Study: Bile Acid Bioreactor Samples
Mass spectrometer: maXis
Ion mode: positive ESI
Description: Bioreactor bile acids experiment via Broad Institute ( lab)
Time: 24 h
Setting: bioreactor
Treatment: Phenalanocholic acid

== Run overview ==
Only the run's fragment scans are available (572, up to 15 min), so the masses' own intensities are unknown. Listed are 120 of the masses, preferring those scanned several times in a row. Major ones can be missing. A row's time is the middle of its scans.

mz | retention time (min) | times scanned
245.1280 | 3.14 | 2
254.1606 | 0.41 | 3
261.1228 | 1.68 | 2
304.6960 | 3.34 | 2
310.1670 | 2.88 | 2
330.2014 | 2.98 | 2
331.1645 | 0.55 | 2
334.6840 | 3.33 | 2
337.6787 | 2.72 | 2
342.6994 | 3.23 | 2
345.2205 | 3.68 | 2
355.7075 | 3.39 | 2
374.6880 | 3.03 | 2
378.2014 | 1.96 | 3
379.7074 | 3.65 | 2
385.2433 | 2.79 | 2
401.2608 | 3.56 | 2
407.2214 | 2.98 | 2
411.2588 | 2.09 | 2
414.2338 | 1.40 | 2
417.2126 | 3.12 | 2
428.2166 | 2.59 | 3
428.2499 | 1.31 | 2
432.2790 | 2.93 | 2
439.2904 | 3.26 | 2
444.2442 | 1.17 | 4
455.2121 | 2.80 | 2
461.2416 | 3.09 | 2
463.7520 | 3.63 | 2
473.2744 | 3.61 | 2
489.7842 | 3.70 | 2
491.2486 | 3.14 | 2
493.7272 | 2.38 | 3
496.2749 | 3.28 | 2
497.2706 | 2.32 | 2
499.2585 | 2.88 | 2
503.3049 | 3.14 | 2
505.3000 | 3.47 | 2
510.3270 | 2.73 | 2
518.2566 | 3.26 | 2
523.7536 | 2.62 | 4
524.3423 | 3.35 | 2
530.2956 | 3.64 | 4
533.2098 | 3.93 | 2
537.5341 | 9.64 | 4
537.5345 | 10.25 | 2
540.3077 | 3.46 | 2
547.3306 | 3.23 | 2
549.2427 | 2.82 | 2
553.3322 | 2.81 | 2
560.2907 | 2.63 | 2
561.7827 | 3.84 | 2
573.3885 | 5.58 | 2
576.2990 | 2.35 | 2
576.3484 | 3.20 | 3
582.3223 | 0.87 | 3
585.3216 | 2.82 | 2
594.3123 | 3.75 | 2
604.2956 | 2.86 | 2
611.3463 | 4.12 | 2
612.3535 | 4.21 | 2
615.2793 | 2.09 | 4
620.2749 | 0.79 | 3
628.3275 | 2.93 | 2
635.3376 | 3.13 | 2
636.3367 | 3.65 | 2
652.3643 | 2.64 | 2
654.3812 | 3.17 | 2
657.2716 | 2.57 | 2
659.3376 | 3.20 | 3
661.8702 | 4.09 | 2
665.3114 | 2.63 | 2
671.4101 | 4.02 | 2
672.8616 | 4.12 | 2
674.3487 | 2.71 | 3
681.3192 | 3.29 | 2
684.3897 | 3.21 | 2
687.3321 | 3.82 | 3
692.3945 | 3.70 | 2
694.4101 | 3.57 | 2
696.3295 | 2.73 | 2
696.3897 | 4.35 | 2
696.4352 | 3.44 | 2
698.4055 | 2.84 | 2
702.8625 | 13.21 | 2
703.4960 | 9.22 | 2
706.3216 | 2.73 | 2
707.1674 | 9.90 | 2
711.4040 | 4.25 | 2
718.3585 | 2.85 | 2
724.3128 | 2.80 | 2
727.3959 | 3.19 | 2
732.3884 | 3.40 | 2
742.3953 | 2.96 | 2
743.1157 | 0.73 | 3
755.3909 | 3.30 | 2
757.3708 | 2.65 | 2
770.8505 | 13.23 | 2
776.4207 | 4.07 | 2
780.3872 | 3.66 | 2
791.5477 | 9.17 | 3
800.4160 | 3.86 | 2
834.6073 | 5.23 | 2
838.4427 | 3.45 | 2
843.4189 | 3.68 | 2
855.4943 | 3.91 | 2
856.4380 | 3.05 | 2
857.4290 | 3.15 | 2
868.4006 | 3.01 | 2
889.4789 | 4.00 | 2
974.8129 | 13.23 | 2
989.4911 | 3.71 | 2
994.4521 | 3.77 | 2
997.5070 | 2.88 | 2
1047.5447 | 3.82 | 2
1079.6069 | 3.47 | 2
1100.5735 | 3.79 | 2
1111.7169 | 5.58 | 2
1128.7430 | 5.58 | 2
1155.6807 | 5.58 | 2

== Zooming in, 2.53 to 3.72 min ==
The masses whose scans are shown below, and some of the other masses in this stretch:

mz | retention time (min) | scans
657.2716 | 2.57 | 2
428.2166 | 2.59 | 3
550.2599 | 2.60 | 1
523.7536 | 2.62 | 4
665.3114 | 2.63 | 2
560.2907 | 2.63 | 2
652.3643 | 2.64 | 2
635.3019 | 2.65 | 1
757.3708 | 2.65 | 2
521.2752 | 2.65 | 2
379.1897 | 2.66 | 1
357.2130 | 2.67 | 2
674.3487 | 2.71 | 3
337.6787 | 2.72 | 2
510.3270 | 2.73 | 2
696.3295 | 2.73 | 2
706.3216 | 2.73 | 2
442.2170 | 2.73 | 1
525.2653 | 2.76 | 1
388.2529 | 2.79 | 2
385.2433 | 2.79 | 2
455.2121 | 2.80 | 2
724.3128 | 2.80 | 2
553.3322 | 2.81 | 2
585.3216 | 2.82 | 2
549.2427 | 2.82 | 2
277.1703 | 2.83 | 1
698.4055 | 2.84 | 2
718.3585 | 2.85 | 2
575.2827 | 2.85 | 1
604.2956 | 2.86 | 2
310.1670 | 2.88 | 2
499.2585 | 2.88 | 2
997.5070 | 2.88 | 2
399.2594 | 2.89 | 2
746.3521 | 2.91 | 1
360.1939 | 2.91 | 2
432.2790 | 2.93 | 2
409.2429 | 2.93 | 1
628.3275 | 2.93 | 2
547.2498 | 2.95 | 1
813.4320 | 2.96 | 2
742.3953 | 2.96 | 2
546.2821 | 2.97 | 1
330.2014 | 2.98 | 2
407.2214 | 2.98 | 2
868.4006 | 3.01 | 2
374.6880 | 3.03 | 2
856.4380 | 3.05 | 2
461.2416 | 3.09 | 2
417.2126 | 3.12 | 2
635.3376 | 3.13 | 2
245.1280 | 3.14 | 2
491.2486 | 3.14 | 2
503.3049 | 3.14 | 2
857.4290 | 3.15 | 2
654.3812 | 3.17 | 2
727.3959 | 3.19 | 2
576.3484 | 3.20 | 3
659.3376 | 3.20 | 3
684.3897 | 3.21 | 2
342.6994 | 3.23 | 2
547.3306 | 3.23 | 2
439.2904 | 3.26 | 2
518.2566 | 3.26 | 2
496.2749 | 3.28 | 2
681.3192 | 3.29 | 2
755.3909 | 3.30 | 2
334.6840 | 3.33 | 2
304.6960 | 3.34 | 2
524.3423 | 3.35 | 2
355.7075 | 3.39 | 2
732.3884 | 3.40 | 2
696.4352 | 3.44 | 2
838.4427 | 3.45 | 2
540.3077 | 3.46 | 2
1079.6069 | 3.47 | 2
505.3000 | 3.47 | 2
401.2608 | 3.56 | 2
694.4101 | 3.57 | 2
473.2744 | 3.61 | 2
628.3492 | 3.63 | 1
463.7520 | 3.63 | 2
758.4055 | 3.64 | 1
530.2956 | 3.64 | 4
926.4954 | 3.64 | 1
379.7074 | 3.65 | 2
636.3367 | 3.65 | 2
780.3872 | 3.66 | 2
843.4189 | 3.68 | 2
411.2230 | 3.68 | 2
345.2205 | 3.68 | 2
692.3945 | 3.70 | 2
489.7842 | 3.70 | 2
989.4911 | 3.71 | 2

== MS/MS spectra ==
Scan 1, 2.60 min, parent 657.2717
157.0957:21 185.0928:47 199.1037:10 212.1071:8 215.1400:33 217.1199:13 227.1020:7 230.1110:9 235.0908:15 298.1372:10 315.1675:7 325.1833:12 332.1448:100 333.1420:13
Likely formula C27H40N6O13 ([M+H]+, ion C27H41N6O13+). A better scan would help confirm this.
Structure candidates for C27H40N6O13 [M+H]+, most likely first: CC(C)C(NC(=O)C(CC(=O)O)NC(=O)C1CCC(=O)N1)C(=O)N1CCCC1C(=O)NC(CO)C(=O)NC(CCC(=O)O)C(=O)O (in silico) (18%); other (82%)
Assigned peaks: 185.0928 = C8H13N2O3+; 199.1037 = C4H15N4O5+; 212.1071 = C14H14NO+; 215.1400 = C10H19N2O3+; 235.0908 = C8H15N2O6+

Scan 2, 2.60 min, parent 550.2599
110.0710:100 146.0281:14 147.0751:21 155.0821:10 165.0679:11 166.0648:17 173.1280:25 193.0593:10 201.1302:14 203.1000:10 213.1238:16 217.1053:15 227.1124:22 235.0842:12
By mass alone: 147.0751 C5H11N2O3+. Ranked ion formulas (unconfirmed): C27H40N3O7S+, score 0.13. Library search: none.

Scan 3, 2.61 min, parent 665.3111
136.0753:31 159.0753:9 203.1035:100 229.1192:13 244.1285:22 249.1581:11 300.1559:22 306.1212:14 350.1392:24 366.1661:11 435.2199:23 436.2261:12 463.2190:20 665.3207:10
Likely formula C30H44N6O11 ([M+H]+, ion C30H45N6O11+).
Assigned peaks: 136.0753 = C8H10NO+; 159.0753 = C6H11N2O3+; 244.1285 = C10H18N3O4+; 665.3207 = C30H45N6O11+ (precursor)

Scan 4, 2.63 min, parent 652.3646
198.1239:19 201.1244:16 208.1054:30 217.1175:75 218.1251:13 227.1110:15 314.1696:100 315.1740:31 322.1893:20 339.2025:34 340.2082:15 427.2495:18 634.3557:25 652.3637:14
Likely formula C30H49N7O9 ([M+H]+, ion C30H50N7O9+). Likely class: Polypeptides. A better scan would help confirm this.
Structure candidates for C30H49N7O9 [M+H]+, most likely first: CC(C)CC(NC(=O)C1CCCN1C(=O)C(N)CCC(N)=O)C(=O)N1CCCC1C(=O)N1CCCC1C(=O)NC(C(=O)O)C(C)O (in silico) (7%); CCC(C)C(NC(=O)C1CCCN1C(=O)C(N)CCC(N)=O)C(=O)N1CCCC1C(=O)N1CCCC1C(=O)NC(C(=O)O)C(C)O (in silico) (3%); other (90%)
Assigned peaks: 198.1239 = C9H16N3O2+; 201.1244 = C9H17N2O3+; 218.1251 = C7H16N5O3+; 634.3557 = C30H48N7O8+ (loss of H2O); 652.3637 = C30H50N7O9+ (precursor)

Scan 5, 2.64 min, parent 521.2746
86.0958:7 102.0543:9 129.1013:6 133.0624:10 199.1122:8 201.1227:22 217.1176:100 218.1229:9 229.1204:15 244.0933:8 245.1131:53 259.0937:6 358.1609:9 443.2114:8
By mass alone: 102.0543 C4H8NO2+, 86.0958 C5H12N+. No formula scored well. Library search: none.

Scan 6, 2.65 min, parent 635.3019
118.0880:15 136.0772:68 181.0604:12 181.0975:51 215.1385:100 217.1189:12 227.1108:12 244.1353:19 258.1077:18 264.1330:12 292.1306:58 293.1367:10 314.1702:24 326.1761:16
Likely formula C29H42N6O10 ([M+H]+, ion C29H43N6O10+). Likely class: Carboxylic acids and derivatives. A better scan would help confirm this.
Structure candidates for C29H42N6O10 [M+H]+, most likely first: CC(C)C(NC(=O)C1CCCN1C(=O)C(CCC(=O)O)NC(=O)C(CCC(N)=O)NC(=O)C(N)Cc1ccc(O)cc1)C(=O)O (in silico) (17%); other (83%)
Assigned peaks: 118.0880 = C5H12NO2+; 136.0772 = C8H10NO+; 181.0604 = C8H9N2O3+; 181.0975 = C9H13N2O2+; 215.1385 = C10H19N2O3+; 244.1353 = C15H18NO2+; 258.1077 = C10H16N3O5+; 326.1761 = C20H24NO3+

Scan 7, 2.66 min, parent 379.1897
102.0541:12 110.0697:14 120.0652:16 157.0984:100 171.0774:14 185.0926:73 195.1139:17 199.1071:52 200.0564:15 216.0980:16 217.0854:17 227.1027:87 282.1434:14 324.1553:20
By mass alone: 120.0652 C4H10NO3+, 102.0541 C4H8NO2+. No formula scored well. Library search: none.

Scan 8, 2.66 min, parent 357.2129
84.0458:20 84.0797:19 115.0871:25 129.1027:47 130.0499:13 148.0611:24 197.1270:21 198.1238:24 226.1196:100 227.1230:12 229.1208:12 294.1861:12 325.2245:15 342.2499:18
Likely formula C16H28N4O5 ([M+H]+, ion C16H29N4O5+).
Structure candidates for C16H28N4O5 [M+H]+, most likely first: Pro-Gln-Ile, CCC(C)C(NC(=O)C(CCC(N)=O)NC(=O)C1CCCN1)C(=O)O (16%); other (84%)
Assigned peaks: 84.0458 = C4H6NO+; 84.0797 = C5H10N+; 115.0871 = C5H11N2O+; 129.1027 = C6H13N2O+; 130.0499 = C5H8NO3+; 148.0611 = C5H10NO4+; 197.1270 = C10H17N2O2+; 198.1238 = C9H16N3O2+; 226.1196 = C10H16N3O3+

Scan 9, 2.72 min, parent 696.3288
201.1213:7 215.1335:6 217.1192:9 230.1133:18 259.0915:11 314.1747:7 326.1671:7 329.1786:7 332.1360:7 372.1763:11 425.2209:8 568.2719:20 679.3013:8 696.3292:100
Likely formula C32H47N7O9 ([M+Na]+, ion C32H47N7NaO9+). This ion alone may not settle the call.
Assigned peaks: 679.3013 = C32H44N6NaO9+ (loss of NH3); 696.3292 = C32H47N7NaO9+ (precursor)

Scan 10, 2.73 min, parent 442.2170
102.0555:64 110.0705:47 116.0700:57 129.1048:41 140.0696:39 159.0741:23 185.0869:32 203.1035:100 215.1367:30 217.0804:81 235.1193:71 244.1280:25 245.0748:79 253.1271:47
By mass alone: 116.0700 C5H10NO2+, 102.0555 C4H8NO2+. Ranked ion formulas (unconfirmed): C24H32N3O3S+, score 0.22. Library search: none.

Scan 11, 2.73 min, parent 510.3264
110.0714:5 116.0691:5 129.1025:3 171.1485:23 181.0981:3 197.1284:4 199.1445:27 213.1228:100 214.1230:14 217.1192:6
Likely CC(C)C(N)C(=O)NC(C(=O)NC(C(=O)N1CCCC1C(=O)N1CCCC1C(=O)O)C(C)C)C(C)C or a close isomer (C25H43N5O6, [M+H]+). Likely class: Polypeptides.
Assigned peaks: 110.0714 = C5H8N3+; 171.1485 = C9H19N2O+; 197.1284 = C10H17N2O2+; 199.1445 = C10H19N2O2+; 213.1228 = C10H17N2O3+; 214.1230 = C14H16NO+; 217.1192 = C9H17N2O4+

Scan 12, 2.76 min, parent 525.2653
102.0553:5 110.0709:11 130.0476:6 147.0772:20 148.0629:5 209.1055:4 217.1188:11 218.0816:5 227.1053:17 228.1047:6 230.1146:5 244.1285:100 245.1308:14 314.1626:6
Likely formula C23H36N6O8 ([M+H]+, ion C23H37N6O8+). Likely class: Polypeptides. A better scan would help confirm this.
Assigned peaks: 102.0553 = C4H8NO2+; 110.0709 = C5H8N3+; 147.0772 = C5H11N2O3+; 218.0816 = C12H12NO3+; 230.1146 = C9H16N3O4+; 244.1285 = C10H18N3O4+

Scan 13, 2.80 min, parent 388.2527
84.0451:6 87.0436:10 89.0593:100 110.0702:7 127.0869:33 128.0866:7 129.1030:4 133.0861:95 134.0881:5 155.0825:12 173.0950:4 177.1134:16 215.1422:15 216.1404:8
Likely Octaethylene glycol, OCCOCCOCCOCCOCCOCCOCCOCCO (C16H34O9, [M+NH4]+). Likely class: Organooxygen compounds.
Structure candidates for C16H34O9 [M+NH4]+, most likely first: Octaethylene glycol, OCCOCCOCCOCCOCCOCCOCCOCCO (84%); other (16%)
Assigned peaks: 87.0436 = C4H7O2+; 89.0593 = C4H9O2+ (piece *CCOCCO); 133.0861 = C6H13O3+ (piece *CCOCCOCCO); 173.0950 = C12H13O+; 177.1134 = C8H17O4+ (piece *CCOCCOCCOCCO)

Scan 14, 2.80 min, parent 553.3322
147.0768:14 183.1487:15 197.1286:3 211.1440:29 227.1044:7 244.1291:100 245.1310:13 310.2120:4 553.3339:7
[M+H]+ of C26H44N6O7; a weak lead is CC(C)CC(N)C(=O)N1CCCC1C(=O)NC(C(=O)N1CCCC1C(=O)NC(CCC(N)=O)C(=O)O)C(C)C or something close to it.
Assigned peaks: 147.0768 = C5H11N2O3+; 183.1487 = C10H19N2O+; 211.1440 = C11H19N2O2+; 244.1291 = C10H18N3O4+; 553.3339 = C26H45N6O7+ (precursor)

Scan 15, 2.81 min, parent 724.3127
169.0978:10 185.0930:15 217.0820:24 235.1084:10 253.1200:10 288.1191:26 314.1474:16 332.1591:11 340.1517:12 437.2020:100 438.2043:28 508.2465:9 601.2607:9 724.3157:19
Likely formula C31H45N7O13 ([M+H]+, ion C31H46N7O13+). Likely class: Polypeptides.
Structure candidates for C31H45N7O13 [M+H]+, most likely first: CC(NC(=O)C(CCC(=O)O)NC(=O)C(N)CO)C(=O)N1CCCC1C(=O)NC(CO)C(=O)NC(Cc1ccccc1)C(=O)NC(CO)C(=O)O (in silico) (16%); CC(NC(=O)C(CO)NC(=O)C(N)CCC(=O)O)C(=O)N1CCCC1C(=O)NC(CO)C(=O)NC(Cc1ccccc1)C(=O)NC(CO)C(=O)O (in silico) (4%); other (80%)
Assigned peaks: 169.0978 = C8H13N2O2+; 185.0930 = C8H13N2O3+; 235.1084 = C12H15N2O3+; 724.3157 = C31H46N7O13+ (precursor)

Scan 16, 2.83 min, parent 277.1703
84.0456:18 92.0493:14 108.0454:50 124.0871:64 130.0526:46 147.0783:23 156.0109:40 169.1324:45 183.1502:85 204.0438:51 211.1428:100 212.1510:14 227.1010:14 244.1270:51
By mass alone: 84.0456 C4H6NO+. Often a marker: 84.0456 (glutamate or glutamine fragment); isomers are possible. No formula scored well. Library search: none.

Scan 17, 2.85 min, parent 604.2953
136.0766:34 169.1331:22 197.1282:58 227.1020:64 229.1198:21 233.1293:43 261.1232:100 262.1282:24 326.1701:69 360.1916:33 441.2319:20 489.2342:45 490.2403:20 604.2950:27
Likely beta-casochemotide-1, CC(C)C(NC(=O)C1CCCN1C(=O)C(N)Cc1ccc(O)cc1)C(=O)NC(CCC(=O)O)C(=O)N1CCCC1C(=O)O or a close isomer (C29H41N5O9, [M+H]+). Likely class: Polypeptides.
Assigned peaks: 136.0766 = C8H10NO+; 169.1331 = C9H17N2O+; 197.1282 = C10H17N2O2+; 227.1020 = C10H15N2O4+; 233.1293 = C13H17N2O2+; 261.1232 = C14H17N2O3+; 489.2342 = C24H33N4O7+; 604.2950 = C29H42N5O9+ (precursor)

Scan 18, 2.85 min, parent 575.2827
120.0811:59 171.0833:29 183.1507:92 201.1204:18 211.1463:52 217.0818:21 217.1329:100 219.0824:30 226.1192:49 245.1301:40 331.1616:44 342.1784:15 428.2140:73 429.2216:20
Likely formula C27H38N6O8 ([M+H]+, ion C27H39N6O8+). Likely class: Polypeptides.
Structure candidates for C27H38N6O8 [M+H]+, most likely first: NC(=O)CCC(NC(=O)C1CCCN1C(=O)C1CCCN1C(=O)C(N)Cc1ccccc1)C(=O)NC(CO)C(=O)O (48%); CC(NC(=O)CNC(=O)C1CCCN1C(=O)C1CCCN1C(=O)C(N)Cc1ccccc1)C(=O)NC(CO)C(=O)O (in silico) (5%); other (47%)
Assigned peaks: 120.0811 = C8H10N+; 183.1507 = C10H19N2O+; 217.1329 = C13H17N2O+; 226.1192 = C10H16N3O3+

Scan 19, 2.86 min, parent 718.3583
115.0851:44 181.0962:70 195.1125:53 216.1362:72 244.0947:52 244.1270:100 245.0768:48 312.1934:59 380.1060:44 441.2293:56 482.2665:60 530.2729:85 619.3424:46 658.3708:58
Likely formula C30H51N7O13 ([M+H]+, ion C30H52N7O13+). Likely class: Polypeptides. A better scan would help confirm this.
Assigned peaks: 181.0962 = C9H13N2O2+; 195.1125 = C10H15N2O2+

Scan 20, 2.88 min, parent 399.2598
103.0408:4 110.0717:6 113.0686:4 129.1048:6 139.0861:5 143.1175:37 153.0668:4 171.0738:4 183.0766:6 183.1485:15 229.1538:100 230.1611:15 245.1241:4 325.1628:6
Likely formula C19H34N4O5 ([M+H]+, ion C19H35N4O5+).
Structure candidates for C19H34N4O5 [M+H]+, most likely first: CCC(C)C(NC(=O)C1CCCN1C(=O)C(NC(=O)C(C)N)C(C)C)C(=O)O (21%); CCC(C)C(NC(=O)C1CCCN1C(=O)C(NC(=O)CN)C(C)CC)C(=O)O (in silico) (4%); other (75%)
Assigned peaks: 110.0717 = C5H8N3+; 139.0861 = C7H11N2O+; 143.1175 = C7H15N2O+; 153.0668 = C7H9N2O2+; 183.0766 = C8H11N2O3+; 183.1485 = C10H19N2O+; 229.1538 = C11H21N2O3+; 245.1241 = C9H17N4O4+

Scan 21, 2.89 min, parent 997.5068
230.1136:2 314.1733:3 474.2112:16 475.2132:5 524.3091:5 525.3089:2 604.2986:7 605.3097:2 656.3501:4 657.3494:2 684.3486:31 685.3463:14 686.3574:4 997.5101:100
Best ion formula, uncertain: C46H69N12O13+.

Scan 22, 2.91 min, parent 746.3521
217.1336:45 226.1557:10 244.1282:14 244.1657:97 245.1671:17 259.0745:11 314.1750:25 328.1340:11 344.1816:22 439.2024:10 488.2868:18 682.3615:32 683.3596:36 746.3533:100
Likely formula C35H51N7O9S ([M+H]+, ion C35H52N7O9S+).
Structure candidates for C35H51N7O9S [M+H]+, most likely first: CS(=O)CCC(NC(=O)C1CCC(=O)N1)C(=O)N1CCCC1C(=O)NC(Cc1ccccc1)C(=O)N1CCCC1C(=O)NC(CCCCN)C(=O)O (in silico) (18%); other (82%)
Assigned peaks: 217.1336 = C13H17N2O+; 226.1557 = C11H20N3O2+; 244.1657 = C11H22N3O3+; 746.3533 = C35H52N7O9S+ (precursor)

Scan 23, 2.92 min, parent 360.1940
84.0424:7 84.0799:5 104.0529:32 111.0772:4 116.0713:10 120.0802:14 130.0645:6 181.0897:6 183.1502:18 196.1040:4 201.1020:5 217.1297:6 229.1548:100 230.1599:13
Likely formula C16H29N3O4S ([M+H]+, ion C16H30N3O4S+).
Structure candidates for C16H29N3O4S [M+H]+, most likely first: Met-Pro-Ile, CCC(C)C(NC(=O)C1CCCN1C(=O)C(N)CCSC)C(=O)O (26%); Met-Pro-Leu, CSCCC(N)C(=O)N1CCCC1C(=O)NC(CC(C)C)C(=O)O (21%); other (53%)
Assigned peaks: 84.0799 = C5H10N+; 104.0529 = C4H10NS+; 116.0713 = C5H10NO2+; 120.0802 = C8H10N+; 130.0645 = C9H8N+; 181.0897 = C7H17O3S+; 183.1502 = C10H19N2O+; 229.1548 = C11H21N2O3+

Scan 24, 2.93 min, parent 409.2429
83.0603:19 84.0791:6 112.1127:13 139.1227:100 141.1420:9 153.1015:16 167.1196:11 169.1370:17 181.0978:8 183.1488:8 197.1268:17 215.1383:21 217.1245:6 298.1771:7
By mass alone: 167.1196 C9H15N2O+, 112.1127 C7H14N+, 84.0791 C5H10N+. No formula scored well. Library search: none.

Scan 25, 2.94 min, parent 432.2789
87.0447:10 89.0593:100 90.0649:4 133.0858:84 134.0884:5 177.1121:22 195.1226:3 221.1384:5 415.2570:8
Likely Nonaethylene glycol, OCCOCCOCCOCCOCCOCCOCCOCCOCCO (C18H38O10, [M+NH4]+). Likely class: Organooxygen compounds.
Structure candidates for C18H38O10 [M+NH4]+, most likely first: Nonaethylene glycol, OCCOCCOCCOCCOCCOCCOCCOCCOCCO (86%); other (14%)
Assigned peaks: 87.0447 = C4H7O2+; 89.0593 = C4H9O2+ (piece *CCOCCO); 133.0858 = C6H13O3+ (piece *CCOCCOCCO); 177.1121 = C8H17O4+ (piece *CCOCCOCCOCCO); 221.1384 = C10H21O5+ (piece *CCOCCOCCOCCOCCO); 415.2570 = C18H39O10+ (loss of NH3)

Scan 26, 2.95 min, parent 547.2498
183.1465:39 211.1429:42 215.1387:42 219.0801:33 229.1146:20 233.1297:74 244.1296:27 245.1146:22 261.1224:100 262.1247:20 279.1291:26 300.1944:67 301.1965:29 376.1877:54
Best ion formula, uncertain: C25H35N6O8+. The call may need more than this one scan.
Assigned peaks: 211.1429 = C11H19N2O2+; 215.1387 = C10H19N2O3+; 219.0801 = C16H11O+; 229.1146 = C5H17N4O6+; 244.1296 = C10H18N3O4+; 261.1224 = C14H17N2O3+; 279.1291 = C9H19N4O6+

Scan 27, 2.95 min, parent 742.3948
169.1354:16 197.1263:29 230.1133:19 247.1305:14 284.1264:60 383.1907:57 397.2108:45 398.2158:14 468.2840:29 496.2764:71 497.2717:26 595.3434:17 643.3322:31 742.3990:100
[M+H]+ of C33H55N7O12; a weak lead is CCC(C)C(NC(=O)C(CCC(=O)O)NC(=O)CNC(=O)C1CCCN1C(=O)C(N)C(C)C)C(=O)NC(C(=O)NC(CCC(=O)O)C(=O)O)C(C)C or something close to it.
Assigned peaks: 169.1354 = C9H17N2O+; 643.3322 = C28H47N6O11+ (loss of C5H9NO); 742.3990 = C33H56N7O12+ (precursor)

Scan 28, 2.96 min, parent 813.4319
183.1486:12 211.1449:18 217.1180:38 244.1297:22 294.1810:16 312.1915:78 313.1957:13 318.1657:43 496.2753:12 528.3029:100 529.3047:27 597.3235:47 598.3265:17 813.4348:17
Likely formula C36H60N8O13 ([M+H]+, ion C36H61N8O13+).
Assigned peaks: 183.1486 = C10H19N2O+; 211.1449 = C11H19N2O2+; 294.1810 = C15H24N3O3+; 813.4348 = C36H61N8O13+ (precursor)

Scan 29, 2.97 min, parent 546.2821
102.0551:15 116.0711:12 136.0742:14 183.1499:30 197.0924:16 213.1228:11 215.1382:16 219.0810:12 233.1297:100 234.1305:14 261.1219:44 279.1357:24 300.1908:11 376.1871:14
By mass alone: 116.0711 C5H10NO2+, 102.0551 C4H8NO2+. No formula scored well. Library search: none.

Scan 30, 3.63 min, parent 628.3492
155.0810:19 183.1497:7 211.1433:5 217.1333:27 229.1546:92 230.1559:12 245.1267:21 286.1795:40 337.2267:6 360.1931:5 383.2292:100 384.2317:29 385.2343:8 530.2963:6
Best ion formula, uncertain: C32H47N6O7+. The selected precursor is its M+1 isotope peak.

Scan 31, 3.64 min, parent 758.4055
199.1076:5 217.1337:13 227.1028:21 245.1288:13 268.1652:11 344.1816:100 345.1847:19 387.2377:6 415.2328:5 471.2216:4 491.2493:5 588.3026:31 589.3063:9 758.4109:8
Likely formula C37H55N7O10 ([M+H]+, ion C37H56N7O10+). Likely class: Carboxylic acids and derivatives.
Structure candidates for C37H55N7O10 [M+H]+, most likely first: CC(NC(=O)C(N)C(C)C)C(=O)N1CCCC1C(=O)NC(Cc1ccccc1)C(=O)N1CCCC1C(=O)NC(CCC(=O)O)C(=O)NC(C(=O)O)C(C)C (in silico) (22%); other (78%)
Assigned peaks: 199.1076 = C9H15N2O3+; 217.1337 = C13H17N2O+; 245.1288 = C14H17N2O2+; 268.1652 = C13H22N3O3+; 758.4109 = C37H56N7O10+ (precursor)

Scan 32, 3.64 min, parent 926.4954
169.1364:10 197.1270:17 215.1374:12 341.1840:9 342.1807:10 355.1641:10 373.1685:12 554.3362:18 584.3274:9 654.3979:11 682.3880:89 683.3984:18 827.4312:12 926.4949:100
Likely formula C45H67N9O12 ([M+H]+, ion C45H68N9O12+).
Assigned peaks: 827.4312 = C40H59N8O11+ (loss of C5H9NO); 926.4949 = C45H68N9O12+ (precursor)

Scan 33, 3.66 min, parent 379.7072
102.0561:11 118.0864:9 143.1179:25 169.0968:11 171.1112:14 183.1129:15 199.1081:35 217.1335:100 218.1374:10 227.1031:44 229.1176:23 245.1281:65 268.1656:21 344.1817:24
By mass alone: 118.0864 C5H12NO2+, 102.0561 C4H8NO2+. No formula scored well. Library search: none.

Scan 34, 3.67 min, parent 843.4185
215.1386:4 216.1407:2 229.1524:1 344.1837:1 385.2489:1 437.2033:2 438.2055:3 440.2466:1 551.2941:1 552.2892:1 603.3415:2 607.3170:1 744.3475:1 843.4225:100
Likely formula C38H60N8O12 ([M+Na]+, ion C38H60N8NaO12+). This ion alone may not settle the call.

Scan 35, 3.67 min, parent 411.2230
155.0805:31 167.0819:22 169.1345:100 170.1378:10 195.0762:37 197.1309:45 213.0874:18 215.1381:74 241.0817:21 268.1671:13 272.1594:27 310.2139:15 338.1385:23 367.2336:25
Neutral losses: CO2 to 367.2336. Ranked ion formulas (unconfirmed): C19H31N4O6+, score 0.08. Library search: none.

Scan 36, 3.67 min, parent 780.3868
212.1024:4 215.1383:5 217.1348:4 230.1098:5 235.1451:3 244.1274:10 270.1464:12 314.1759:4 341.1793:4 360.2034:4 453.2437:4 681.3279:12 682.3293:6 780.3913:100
Comes out with scan 31, and together they fit one molecule, C37H55N7O10, as [M+H]+ there and [M+Na]+ here. So this ion is probably C37H55N7NaO10+.
Assigned peaks: 217.1348 = C13H17N2O+; 780.3913 = C37H55N7NaO10+ (precursor)

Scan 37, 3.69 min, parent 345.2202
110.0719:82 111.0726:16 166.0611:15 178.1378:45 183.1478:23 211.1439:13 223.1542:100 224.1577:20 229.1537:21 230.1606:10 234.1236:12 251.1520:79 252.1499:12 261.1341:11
Reads as magnesium adduct ion (MgC13H34N2O5Na+).

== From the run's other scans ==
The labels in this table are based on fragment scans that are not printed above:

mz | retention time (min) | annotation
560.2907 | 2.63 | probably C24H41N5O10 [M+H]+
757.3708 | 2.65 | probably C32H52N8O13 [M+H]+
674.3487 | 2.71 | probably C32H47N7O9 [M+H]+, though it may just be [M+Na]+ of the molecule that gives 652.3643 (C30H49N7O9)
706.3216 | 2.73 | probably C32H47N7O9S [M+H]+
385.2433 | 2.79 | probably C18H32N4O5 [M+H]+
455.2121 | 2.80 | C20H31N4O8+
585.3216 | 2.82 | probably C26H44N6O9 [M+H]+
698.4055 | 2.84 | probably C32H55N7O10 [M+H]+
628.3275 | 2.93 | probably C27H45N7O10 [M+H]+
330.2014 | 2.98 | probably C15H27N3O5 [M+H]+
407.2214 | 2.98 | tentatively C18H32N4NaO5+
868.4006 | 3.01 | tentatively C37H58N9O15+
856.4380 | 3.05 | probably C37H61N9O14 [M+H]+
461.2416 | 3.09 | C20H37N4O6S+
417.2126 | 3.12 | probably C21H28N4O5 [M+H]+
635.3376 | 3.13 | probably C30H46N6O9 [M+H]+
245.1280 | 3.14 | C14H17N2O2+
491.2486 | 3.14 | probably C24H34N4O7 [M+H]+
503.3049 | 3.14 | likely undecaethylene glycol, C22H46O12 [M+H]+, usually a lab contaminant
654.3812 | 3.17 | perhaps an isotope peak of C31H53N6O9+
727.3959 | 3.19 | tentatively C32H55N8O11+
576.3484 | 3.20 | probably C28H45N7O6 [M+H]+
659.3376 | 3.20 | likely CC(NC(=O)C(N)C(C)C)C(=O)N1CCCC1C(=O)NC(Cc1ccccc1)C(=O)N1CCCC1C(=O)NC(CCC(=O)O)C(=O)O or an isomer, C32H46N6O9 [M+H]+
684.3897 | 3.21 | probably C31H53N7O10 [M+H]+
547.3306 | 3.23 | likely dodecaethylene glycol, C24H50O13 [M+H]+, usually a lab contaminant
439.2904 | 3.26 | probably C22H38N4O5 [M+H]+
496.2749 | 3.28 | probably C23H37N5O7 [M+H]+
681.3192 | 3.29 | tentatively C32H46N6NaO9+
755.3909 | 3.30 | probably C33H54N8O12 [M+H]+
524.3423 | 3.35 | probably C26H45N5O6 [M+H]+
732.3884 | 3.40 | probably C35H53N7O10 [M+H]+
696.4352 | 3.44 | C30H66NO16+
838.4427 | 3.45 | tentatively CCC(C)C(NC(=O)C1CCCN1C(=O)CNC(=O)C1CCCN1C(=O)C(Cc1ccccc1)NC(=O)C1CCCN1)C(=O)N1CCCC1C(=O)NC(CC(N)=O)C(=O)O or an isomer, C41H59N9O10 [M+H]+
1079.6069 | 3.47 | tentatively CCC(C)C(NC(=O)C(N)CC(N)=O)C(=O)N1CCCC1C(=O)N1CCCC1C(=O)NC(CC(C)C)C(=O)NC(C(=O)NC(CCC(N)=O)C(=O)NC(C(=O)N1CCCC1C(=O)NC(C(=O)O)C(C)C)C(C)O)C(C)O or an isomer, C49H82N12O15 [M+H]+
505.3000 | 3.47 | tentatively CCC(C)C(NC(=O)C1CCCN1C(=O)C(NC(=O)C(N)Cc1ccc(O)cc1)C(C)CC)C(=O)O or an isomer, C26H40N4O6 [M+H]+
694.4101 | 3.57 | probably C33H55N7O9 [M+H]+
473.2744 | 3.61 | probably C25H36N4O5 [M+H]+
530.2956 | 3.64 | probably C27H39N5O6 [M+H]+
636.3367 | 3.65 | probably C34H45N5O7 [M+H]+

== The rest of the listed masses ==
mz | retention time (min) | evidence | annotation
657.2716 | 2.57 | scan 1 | probably C27H40N6O13 [M+H]+
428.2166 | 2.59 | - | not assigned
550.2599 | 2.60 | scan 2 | not assigned
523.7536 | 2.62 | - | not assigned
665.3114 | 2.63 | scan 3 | probably C30H44N6O11 [M+H]+
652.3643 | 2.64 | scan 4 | probably C30H49N7O9 [M+H]+
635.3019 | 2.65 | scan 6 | probably C29H42N6O10 [M+H]+
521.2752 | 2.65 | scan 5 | not assigned
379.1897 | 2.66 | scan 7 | not assigned
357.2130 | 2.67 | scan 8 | probably C16H28N4O5 [M+H]+
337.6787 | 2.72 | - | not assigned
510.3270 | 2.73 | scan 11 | likely CC(C)C(N)C(=O)NC(C(=O)NC(C(=O)N1CCCC1C(=O)N1CCCC1C(=O)O)C(C)C)C(C)C or an isomer, C25H43N5O6 [M+H]+
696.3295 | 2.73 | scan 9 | probably C32H47N7O9 [M+Na]+
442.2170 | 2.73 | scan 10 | not assigned
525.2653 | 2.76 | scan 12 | probably C23H36N6O8 [M+H]+
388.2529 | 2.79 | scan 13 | likely Octaethylene glycol, C16H34O9 [M+NH4]+, usually a lab contaminant
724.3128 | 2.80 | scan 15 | probably C31H45N7O13 [M+H]+
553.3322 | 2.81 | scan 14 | tentatively CC(C)CC(N)C(=O)N1CCCC1C(=O)NC(C(=O)N1CCCC1C(=O)NC(CCC(N)=O)C(=O)O)C(C)C or an isomer, C26H44N6O7 [M+H]+
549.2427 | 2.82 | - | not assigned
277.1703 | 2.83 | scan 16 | not assigned
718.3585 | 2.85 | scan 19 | probably C30H51N7O13 [M+H]+
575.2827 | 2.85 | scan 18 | probably C27H38N6O8 [M+H]+
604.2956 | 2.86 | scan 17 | likely beta-casochemotide-1 or an isomer, C29H41N5O9 [M+H]+
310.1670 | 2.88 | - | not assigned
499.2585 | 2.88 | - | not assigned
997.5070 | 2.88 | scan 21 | tentatively C46H69N12O13+
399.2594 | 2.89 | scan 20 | probably C19H34N4O5 [M+H]+
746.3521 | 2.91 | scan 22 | probably C35H51N7O9S [M+H]+
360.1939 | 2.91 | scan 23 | probably C16H29N3O4S [M+H]+
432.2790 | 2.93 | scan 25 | likely Nonaethylene glycol, C18H38O10 [M+NH4]+, usually a lab contaminant
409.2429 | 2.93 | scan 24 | not assigned
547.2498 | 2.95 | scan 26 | tentatively C25H35N6O8+
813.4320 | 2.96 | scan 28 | probably C36H60N8O13 [M+H]+
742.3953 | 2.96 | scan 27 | tentatively CCC(C)C(NC(=O)C(CCC(=O)O)NC(=O)CNC(=O)C1CCCN1C(=O)C(N)C(C)C)C(=O)NC(C(=O)NC(CCC(=O)O)C(=O)O)C(C)C or an isomer, C33H55N7O12 [M+H]+
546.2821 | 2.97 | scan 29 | not assigned
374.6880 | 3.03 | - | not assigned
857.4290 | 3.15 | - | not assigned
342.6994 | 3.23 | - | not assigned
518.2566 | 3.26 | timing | probably [M+Na]+ of the molecule that gives 496.2749 (C23H37N5O7)
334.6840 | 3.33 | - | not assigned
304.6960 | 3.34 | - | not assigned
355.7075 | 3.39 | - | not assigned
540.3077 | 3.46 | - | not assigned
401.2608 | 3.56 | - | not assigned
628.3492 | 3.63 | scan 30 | perhaps an isotope peak of C32H47N6O7+
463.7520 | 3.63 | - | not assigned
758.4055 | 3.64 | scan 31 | probably C37H55N7O10 [M+H]+
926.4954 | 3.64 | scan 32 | probably C45H67N9O12 [M+H]+
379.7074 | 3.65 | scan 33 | not assigned
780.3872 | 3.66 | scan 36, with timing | probably [M+Na]+ of the molecule that gives 758.4055 (C37H55N7O10)
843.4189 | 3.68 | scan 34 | probably C38H60N8O12 [M+Na]+
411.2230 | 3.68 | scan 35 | not assigned
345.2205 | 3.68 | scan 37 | probably a magnesium adduct ion
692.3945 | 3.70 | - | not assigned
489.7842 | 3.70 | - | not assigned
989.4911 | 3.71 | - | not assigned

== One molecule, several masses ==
- At 3.28 min, 2 masses probably come from one molecule, C23H37N5O7: 496.2749 [M+H]+ and 518.2566 [M+Na]+.
- At 3.64 min, 2 masses probably come from one molecule, C37H55N7O10: 758.4055 [M+H]+ and 780.3872 [M+Na]+.